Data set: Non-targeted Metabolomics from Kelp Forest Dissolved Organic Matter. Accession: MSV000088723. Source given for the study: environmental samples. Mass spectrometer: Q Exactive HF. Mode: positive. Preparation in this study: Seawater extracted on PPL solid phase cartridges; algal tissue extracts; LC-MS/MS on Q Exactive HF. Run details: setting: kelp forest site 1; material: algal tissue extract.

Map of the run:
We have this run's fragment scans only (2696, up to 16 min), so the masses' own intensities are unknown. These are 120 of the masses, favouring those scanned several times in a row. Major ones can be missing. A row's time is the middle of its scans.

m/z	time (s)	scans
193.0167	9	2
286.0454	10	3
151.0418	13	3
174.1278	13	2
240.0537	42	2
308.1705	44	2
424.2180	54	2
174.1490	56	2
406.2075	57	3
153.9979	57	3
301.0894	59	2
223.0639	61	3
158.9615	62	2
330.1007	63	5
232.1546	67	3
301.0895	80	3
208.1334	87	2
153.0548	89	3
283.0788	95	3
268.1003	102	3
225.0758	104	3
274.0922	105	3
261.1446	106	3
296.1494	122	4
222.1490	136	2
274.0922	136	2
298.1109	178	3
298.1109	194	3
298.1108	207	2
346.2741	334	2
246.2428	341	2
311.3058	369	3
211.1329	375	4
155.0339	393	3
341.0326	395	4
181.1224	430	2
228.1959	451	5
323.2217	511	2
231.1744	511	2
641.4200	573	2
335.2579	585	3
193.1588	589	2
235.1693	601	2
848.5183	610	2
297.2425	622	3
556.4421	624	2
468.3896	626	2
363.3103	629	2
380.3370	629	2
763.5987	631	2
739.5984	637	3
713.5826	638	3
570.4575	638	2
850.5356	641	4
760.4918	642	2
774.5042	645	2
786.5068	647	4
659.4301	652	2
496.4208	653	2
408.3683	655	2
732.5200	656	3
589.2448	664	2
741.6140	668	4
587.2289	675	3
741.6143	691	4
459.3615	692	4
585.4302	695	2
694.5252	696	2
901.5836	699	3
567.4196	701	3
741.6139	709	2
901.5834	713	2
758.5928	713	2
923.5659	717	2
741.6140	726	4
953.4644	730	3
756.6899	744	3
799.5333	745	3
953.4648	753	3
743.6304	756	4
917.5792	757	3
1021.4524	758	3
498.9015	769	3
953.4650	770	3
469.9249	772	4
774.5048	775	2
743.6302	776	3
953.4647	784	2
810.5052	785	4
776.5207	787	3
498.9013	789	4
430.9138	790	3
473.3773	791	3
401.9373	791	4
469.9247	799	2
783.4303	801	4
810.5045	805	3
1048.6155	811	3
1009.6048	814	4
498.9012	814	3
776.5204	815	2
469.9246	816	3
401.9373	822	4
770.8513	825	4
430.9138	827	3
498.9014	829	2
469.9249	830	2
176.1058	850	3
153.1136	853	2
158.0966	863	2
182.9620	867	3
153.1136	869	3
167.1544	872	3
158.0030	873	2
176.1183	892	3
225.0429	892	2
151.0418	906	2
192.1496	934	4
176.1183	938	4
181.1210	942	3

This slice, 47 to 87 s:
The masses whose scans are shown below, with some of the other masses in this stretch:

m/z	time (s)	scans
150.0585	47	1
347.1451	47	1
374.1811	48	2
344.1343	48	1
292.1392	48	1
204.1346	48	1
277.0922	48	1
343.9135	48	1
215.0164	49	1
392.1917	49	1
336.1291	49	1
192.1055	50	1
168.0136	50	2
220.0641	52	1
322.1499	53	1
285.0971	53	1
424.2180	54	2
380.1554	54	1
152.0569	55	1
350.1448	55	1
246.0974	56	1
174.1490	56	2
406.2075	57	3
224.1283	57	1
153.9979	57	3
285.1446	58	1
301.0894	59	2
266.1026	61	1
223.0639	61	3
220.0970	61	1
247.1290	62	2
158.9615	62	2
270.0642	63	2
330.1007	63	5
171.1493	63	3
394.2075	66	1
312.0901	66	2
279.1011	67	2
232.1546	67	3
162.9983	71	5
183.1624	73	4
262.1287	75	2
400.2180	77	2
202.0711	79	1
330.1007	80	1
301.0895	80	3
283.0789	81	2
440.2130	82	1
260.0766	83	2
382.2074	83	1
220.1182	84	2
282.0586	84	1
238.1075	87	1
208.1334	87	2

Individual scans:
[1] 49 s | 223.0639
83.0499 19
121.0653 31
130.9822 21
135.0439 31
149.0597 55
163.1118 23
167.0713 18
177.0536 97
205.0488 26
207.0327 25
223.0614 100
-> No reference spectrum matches. No confident formula. Low-mass fragments fit 121.0653 C8H9O+, 83.0499 C5H7O+.

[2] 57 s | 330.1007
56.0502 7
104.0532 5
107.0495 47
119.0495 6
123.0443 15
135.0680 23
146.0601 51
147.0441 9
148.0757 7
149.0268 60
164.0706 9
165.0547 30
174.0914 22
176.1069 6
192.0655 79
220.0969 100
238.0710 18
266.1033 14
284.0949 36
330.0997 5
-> Likely formula C14H19NO6S ([M+H]+, ion C14H20NO6S+). (p = 0.99). Likely class: Carboxylic acids and derivatives.
Assigned peaks:
330.0997 C14H20NO6S+ precursor
266.1033 C13H16NO5+ (CH4OS lost)
238.0710 C11H12NO5+ (C3H8OS lost)
220.0969 C12H14NO3+
192.0655 C10H10NO3+
176.1069 C11H14NO+
174.0914 C11H12NO+
165.0547 C9H9O3+
164.0706 C9H10NO2+
149.0268 C5H9O3S+
148.0757 C9H10NO+
147.0441 C9H7O2+
146.0601 C9H8NO+
135.0680 C8H9NO+•
123.0443 C7H7O2+
119.0495 C8H7O+
107.0495 C7H7O+
104.0532 C4H10NS+
56.0502 C3H6N+
Possible structures for C14H19NO6S [M+H]+ (probability):
C[S+]([O-])CCC(NC(Cc1ccc(O)cc1)C(=O)O)C(=O)O (in silico) (0.22)
other (0.78)

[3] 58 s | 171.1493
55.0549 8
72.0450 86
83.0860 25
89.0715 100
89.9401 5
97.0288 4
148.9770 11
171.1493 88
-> Likely formula C9H18N2O ([M+H]+, ion C9H19N2O+). (p = 0.89).
Assigned peaks:
171.1493 C9H19N2O+ precursor
89.0715 C3H9N2O+ (C6H10 lost)
83.0860 C6H11+ (C3H8N2O lost)
72.0450 C3H6NO+ (C6H13N lost)
55.0549 C4H7+
Possible structures for C9H18N2O [M+H]+ (probability):
3-Cyclohexyl-1,1-dimethylurea, CN(C)C(=O)NC1CCCCC1 (0.14)
other (0.86)

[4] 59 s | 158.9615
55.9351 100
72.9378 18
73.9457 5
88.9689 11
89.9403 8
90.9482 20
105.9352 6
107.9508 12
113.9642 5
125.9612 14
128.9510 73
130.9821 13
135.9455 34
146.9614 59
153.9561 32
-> Reads as salt cluster ion. (p = 0.80)

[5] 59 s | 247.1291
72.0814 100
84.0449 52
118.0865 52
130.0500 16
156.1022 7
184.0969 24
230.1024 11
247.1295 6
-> [M+H]+ of C10H18N2O5, probably gamma-glutamylvaline, CC(C)C(NC(=O)CCC(N)C(=O)O)C(=O)O. (p = 0.71). Likely class: Carboxylic acids and derivatives.
Assigned peaks:
247.1295 C10H19N2O5+ precursor
230.1024 C10H16NO5+ (NH3 lost)
184.0969 C9H14NO3+ (CH5NO2 lost)
156.1022 C8H14NO2+ (C2H5NO3 lost)
130.0500 C5H8NO3+
118.0865 C5H12NO2+
84.0449 C4H6NO+
72.0814 C4H10N+ valine immonium
Possible structures for C10H18N2O5 [M+H]+ (probability):
gamma-glutamylvaline, CC(C)C(NC(=O)CCC(N)C(=O)O)C(=O)O (0.71)
2-amino-5-[[(1S)-1-carboxybutyl]amino]-5-oxopentanoic acid, CCCC(NC(=O)CCC(N)C(=O)O)C(=O)O (0.04)
other (0.25)

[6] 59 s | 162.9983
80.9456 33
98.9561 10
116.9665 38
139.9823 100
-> Reads as inorganic or metal-containing ion. (p = 0.80)

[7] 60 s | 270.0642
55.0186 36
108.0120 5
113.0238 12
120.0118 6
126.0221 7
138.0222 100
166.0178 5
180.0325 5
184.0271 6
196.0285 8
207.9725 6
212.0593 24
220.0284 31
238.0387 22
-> Likely formula C8H15NO7S ([M+H]+, ion C8H16NO7S+). (p = 0.84). Likely class: Carboxylic acids and derivatives.
Assigned peaks:
238.0387 C7H12NO6S+ (CH4O lost)
220.0284 C7H10NO5S+
212.0593 C6H14NO5S+ (C2H2O2 lost)
196.0285 C5H10NO5S+ (C3H6O2 lost)
184.0271 C4H10NO5S+ (C4H6O2 lost)
180.0325 C5H10NO4S+ (C3H6O3 lost)
166.0178 C4H8NO4S+
138.0222 C3H8NO3S+
126.0221 C2H8NO3S+
120.0118 C3H6NO2S+
113.0238 C5H5O3+
108.0120 C2H6NO2S+
55.0186 C3H3O+

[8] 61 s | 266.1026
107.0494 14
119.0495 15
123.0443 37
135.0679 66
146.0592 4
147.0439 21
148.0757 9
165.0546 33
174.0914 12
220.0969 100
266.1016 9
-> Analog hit: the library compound | O=C(O)CNC(Cc1ccc(O)cc1)C(=O)O | [M+H]+ | delta +26.0157 | +C2H2. So [M+H]+ of C13H15NO5. Most simply C2H2 more (two carbons and a double bond), position undetermined. The formula is firmer than the structure.
Assigned peaks:
266.1016 C13H16NO5+ precursor
220.0969 C12H14NO3+ (CH2O2 lost)
174.0914 C11H12NO+ (C2H4O4 lost)
165.0546 C9H9O3+
148.0757 C9H10NO+
147.0439 C9H7O2+
135.0679 C8H9NO+•
123.0443 C7H7O2+
119.0495 C8H7O+
107.0494 C7H7O+

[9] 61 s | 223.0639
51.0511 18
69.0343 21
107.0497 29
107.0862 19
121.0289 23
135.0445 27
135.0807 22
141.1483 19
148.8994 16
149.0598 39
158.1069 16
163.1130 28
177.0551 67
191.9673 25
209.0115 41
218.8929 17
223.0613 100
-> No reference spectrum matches. No confident formula. Low-mass fragments fit 135.0807 C9H11O+, 107.0862 C8H11+, 107.0497 C7H7O+.

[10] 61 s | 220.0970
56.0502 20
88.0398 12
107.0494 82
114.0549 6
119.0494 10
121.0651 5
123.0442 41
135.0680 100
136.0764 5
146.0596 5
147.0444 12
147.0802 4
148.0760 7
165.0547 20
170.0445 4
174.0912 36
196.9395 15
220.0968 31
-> Ion formula C12H14NO3+; adduct and structure open. (p = 1.00). Likely class: Carboxylic acids and derivatives.
Assigned peaks:
220.0968 C12H14NO3+ precursor
174.0912 C11H12NO+ (CH2O2 lost)
165.0547 C9H9O3+ (C3H5N lost)
148.0760 C9H10NO+ (C3H4O2 lost)
147.0802 C10H11O+ (C2H3NO2 lost)
147.0444 C9H7O2+ (C3H7NO lost)
146.0596 C9H8NO+ (C3H6O2 lost)
136.0764 C8H10NO+ (C4H4O2 lost)
135.0680 C8H9NO+•
123.0442 C7H7O2+ (C5H7NO lost)
121.0651 C8H9O+ (C4H5NO2 lost)
119.0494 C8H7O+
114.0549 C5H8NO2+
107.0494 C7H7O+
88.0398 C3H6NO2+
56.0502 C3H6N+

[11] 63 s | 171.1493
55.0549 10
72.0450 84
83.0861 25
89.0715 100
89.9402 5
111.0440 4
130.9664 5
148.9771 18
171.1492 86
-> Likely formula C9H18N2O ([M+H]+, ion C9H19N2O+). (p = 0.89).
Assigned peaks:
171.1492 C9H19N2O+ precursor
89.0715 C3H9N2O+ (C6H10 lost)
83.0861 C6H11+ (C3H8N2O lost)
72.0450 C3H6NO+ (C6H13N lost)
55.0549 C4H7+
Possible structures for C9H18N2O [M+H]+ (probability):
3-Cyclohexyl-1,1-dimethylurea, CN(C)C(=O)NC1CCCCC1 (0.14)
other (0.86)

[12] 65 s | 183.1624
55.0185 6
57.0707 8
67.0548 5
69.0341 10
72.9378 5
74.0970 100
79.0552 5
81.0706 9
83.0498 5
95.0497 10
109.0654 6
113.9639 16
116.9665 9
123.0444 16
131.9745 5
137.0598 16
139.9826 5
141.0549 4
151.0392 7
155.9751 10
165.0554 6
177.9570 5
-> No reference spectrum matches. No confident formula. Low-mass fragments fit 74.0970 C4H12N+.

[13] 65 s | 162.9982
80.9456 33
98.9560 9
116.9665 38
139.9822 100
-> Reads as inorganic or metal-containing ion. (p = 0.80)

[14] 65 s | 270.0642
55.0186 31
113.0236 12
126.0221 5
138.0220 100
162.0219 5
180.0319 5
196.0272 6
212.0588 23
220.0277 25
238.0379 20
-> Likely formula C8H15NO7S ([M+H]+, ion C8H16NO7S+). (p = 0.84). Likely class: Carboxylic acids and derivatives.
Assigned peaks:
238.0379 C7H12NO6S+ (CH4O lost)
220.0277 C7H10NO5S+
212.0588 C6H14NO5S+ (C2H2O2 lost)
196.0272 C5H10NO5S+ (C3H6O2 lost)
162.0219 C5H8NO3S+
138.0220 C3H8NO3S+
126.0221 C2H8NO3S+
113.0236 C5H5O3+
55.0186 C3H3O+

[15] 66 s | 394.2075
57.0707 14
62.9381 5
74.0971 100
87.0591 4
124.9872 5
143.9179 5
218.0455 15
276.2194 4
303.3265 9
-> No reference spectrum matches. Tentative formulas, best first: C17H32NO9+ 0.31. Low-mass fragments fit 74.0971 C4H12N+.

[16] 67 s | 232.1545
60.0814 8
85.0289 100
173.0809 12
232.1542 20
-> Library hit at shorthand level: CAR 4:0 | C11H22NO4 | [M]+. Branching and the place of the chain on the backbone are not determined. Belongs to acylcarnitine.
Assigned peaks:
232.1542 C11H22NO4+ precursor
173.0809 C8H13O4+ (C3H9N lost)
85.0289 C4H5O2+
60.0814 C3H10N+

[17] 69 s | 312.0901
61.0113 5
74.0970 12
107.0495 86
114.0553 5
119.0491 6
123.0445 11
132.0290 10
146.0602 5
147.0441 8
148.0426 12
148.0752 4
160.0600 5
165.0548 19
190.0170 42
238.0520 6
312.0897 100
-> Ion formula C14H18NO5S+; adduct and structure open. Another ion of the same compound would help confirm this. (p = 0.97).
Assigned peaks:
312.0897 C14H18NO5S+ precursor
190.0170 C6H8NO4S+
165.0548 C9H9O3+
160.0600 C6H10NO4+
148.0752 C9H10NO+
148.0426 C5H10NO2S+
147.0441 C9H7O2+
146.0602 C9H8NO+
132.0290 C4H6NO4+
123.0445 C7H7O2+
119.0491 C8H7O+
114.0553 C5H8NO2+
107.0495 C7H7O+
74.0970 C4H12N+
61.0113 C2H5S+

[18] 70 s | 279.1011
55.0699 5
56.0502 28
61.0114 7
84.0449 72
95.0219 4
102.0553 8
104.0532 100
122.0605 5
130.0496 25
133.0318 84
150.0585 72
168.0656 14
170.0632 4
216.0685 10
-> Neutral formula C10H18N2O5S ([M+H]+); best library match gamma-Glutamylmethionine, SMILES CSCCC(N=C(O)CCC(N)C(=O)O)C(=O)O. Class: Organic acids and derivatives / Carboxylic acids and derivatives.
Assigned peaks:
170.0632 C8H12NOS+
168.0656 C8H10NO3+
150.0585 C5H12NO2S+
133.0318 C5H9O2S+
130.0496 C5H8NO3+
122.0605 C7H8NO+
104.0532 C4H10NS+
102.0553 C4H8NO2+
84.0449 C4H6NO+
61.0114 C2H5S+
56.0502 C3H6N+

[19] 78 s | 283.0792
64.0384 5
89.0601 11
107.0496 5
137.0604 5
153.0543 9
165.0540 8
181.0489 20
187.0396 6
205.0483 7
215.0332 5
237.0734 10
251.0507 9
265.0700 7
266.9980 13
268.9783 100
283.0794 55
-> Likely formula C11H16O7 ([M+Na]+, ion C11H16NaO7+). Some main peaks are unassigned, so the spectrum may be mixed.

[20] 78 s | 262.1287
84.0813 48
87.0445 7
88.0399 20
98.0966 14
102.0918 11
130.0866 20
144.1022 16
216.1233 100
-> Likely formula C11H19NO6 ([M+H]+, ion C11H20NO6+). (p = 0.98). Likely class: Carboxylic acids and derivatives.
Assigned peaks:
216.1233 C10H18NO4+ (CH2O2 lost)
144.1022 C7H14NO2+
130.0866 C6H12NO2+
102.0918 C5H12NO+
98.0966 C6H12N+
88.0399 C3H6NO2+
87.0445 C4H7O2+
84.0813 C5H10N+

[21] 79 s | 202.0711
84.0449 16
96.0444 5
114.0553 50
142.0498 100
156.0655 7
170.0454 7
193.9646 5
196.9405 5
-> Likely formula C8H11NO5 ([M+H]+, ion C8H12NO5+). (p = 0.73).
Assigned peaks:
170.0454 C7H8NO4+ (CH4O lost)
156.0655 C7H10NO3+ (CH2O2 lost)
142.0498 C6H8NO3+ (C2H4O2 lost)
114.0553 C5H8NO2+ (C3H4O3 lost)
96.0444 C5H6NO+
84.0449 C4H6NO+

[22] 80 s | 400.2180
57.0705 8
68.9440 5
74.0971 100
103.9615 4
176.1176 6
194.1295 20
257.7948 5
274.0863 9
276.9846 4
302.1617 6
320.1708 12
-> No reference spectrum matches. Tentative formulas, best first: C16H34NO10+ 0.49. Low-mass fragments fit 74.0971 C4H12N+, 57.0705 C4H9+.

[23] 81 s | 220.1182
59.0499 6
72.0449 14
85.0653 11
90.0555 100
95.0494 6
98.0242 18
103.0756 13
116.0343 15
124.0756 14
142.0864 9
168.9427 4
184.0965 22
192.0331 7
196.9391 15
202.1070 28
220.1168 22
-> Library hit: pantothenic acid; C9H17NO5; [M+H]+; CC(C)(CO)C(O)C(=O)NCCC(=O)O. (Organic oxygen compounds > Organooxygen compounds).
Assigned peaks:
220.1168 C9H18NO5+ precursor
184.0965 C9H14NO3+ (2 H2O lost)
142.0864 C7H12NO2+ (C2H6O3 lost)
124.0756 C7H10NO+
116.0343 C4H6NO3+
103.0756 C5H11O2+
98.0242 C4H4NO2+
95.0494 C6H7O+
90.0555 C3H8NO2+
85.0653 C5H9O+
72.0449 C3H6NO+
59.0499 C3H7O+

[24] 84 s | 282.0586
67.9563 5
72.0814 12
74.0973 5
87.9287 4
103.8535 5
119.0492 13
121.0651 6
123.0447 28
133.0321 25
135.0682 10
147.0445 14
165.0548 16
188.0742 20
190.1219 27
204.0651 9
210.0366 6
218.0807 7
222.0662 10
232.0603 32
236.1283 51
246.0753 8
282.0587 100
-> Ion formula C10H13NNaO7+; adduct and structure open. Another ion of the same compound would help confirm this.

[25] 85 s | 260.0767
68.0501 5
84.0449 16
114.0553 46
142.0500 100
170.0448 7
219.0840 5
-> Likely formula C10H13NO7 ([M+H]+, ion C10H14NO7+). (p = 0.82). Likely class: Carboxylic acids and derivatives.
Assigned peaks:
170.0448 C7H8NO4+ (C3H6O3 lost)
142.0500 C6H8NO3+
114.0553 C5H8NO2+
84.0449 C4H6NO+
68.0501 C4H6N+

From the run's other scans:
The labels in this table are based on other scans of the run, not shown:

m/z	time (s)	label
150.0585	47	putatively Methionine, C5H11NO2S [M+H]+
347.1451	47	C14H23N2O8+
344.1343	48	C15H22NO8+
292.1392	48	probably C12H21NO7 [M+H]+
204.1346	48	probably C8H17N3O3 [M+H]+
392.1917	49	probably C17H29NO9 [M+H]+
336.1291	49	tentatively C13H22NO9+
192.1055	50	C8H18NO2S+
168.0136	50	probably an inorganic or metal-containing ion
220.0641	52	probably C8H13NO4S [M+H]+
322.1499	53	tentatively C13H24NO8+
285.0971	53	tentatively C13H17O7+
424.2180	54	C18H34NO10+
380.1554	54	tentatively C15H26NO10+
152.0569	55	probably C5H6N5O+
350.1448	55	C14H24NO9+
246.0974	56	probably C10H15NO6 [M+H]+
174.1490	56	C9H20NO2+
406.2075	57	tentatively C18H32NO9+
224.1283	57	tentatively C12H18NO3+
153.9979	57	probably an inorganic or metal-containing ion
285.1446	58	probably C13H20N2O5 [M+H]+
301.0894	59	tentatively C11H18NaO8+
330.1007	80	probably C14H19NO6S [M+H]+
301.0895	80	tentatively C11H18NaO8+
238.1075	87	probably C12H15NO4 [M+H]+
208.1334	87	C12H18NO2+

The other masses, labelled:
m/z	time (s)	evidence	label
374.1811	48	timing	probably [M+H-H2O]+ of the molecule that gives 392.1917 (C17H29NO9)
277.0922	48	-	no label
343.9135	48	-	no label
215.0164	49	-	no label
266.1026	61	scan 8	probably C13H15NO5 [M+H]+
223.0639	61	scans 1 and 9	no label
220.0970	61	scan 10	C12H14NO3+
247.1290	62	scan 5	likely gamma-glutamylvaline, C10H18N2O5 [M+H]+
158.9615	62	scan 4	probably a salt cluster ion
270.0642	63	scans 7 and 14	probably C8H15NO7S [M+H]+
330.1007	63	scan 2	probably C14H19NO6S [M+H]+
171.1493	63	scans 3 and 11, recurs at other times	probably C9H18N2O [M+H]+ (perhaps background, or a peak's tail)
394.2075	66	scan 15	no label
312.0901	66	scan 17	probably C14H18NO5S+
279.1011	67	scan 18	putatively gamma-Glutamylmethionine, C10H18N2O5S [M+H]+
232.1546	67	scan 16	putatively CAR 4:0, C11H22NO4 [M]+
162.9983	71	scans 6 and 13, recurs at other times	probably an inorganic or metal-containing ion (perhaps background, or a peak's tail)
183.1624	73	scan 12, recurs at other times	no label (perhaps background, or a peak's tail)
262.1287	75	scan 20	probably C11H19NO6 [M+H]+
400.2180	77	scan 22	no label
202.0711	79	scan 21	probably C8H11NO5 [M+H]+
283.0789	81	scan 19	probably C11H16O7 [M+Na]+ (the spectrum may be mixed)
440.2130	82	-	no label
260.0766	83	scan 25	probably C10H13NO7 [M+H]+
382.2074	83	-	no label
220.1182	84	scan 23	putatively pantothenic acid, C9H17NO5 [M+H]+
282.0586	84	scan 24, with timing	probably [M+Na]+ of the molecule that gives 260.0766 (C10H13NO7)

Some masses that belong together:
- At 49 s, 2 masses probably come from one molecule, C17H29NO9: 392.1917 [M+H]+ and 374.1811 [M+H-H2O]+.
- At 83 s, 2 masses probably come from one molecule, C10H13NO7: 260.0766 [M+H]+ and 282.0586 [M+Na]+.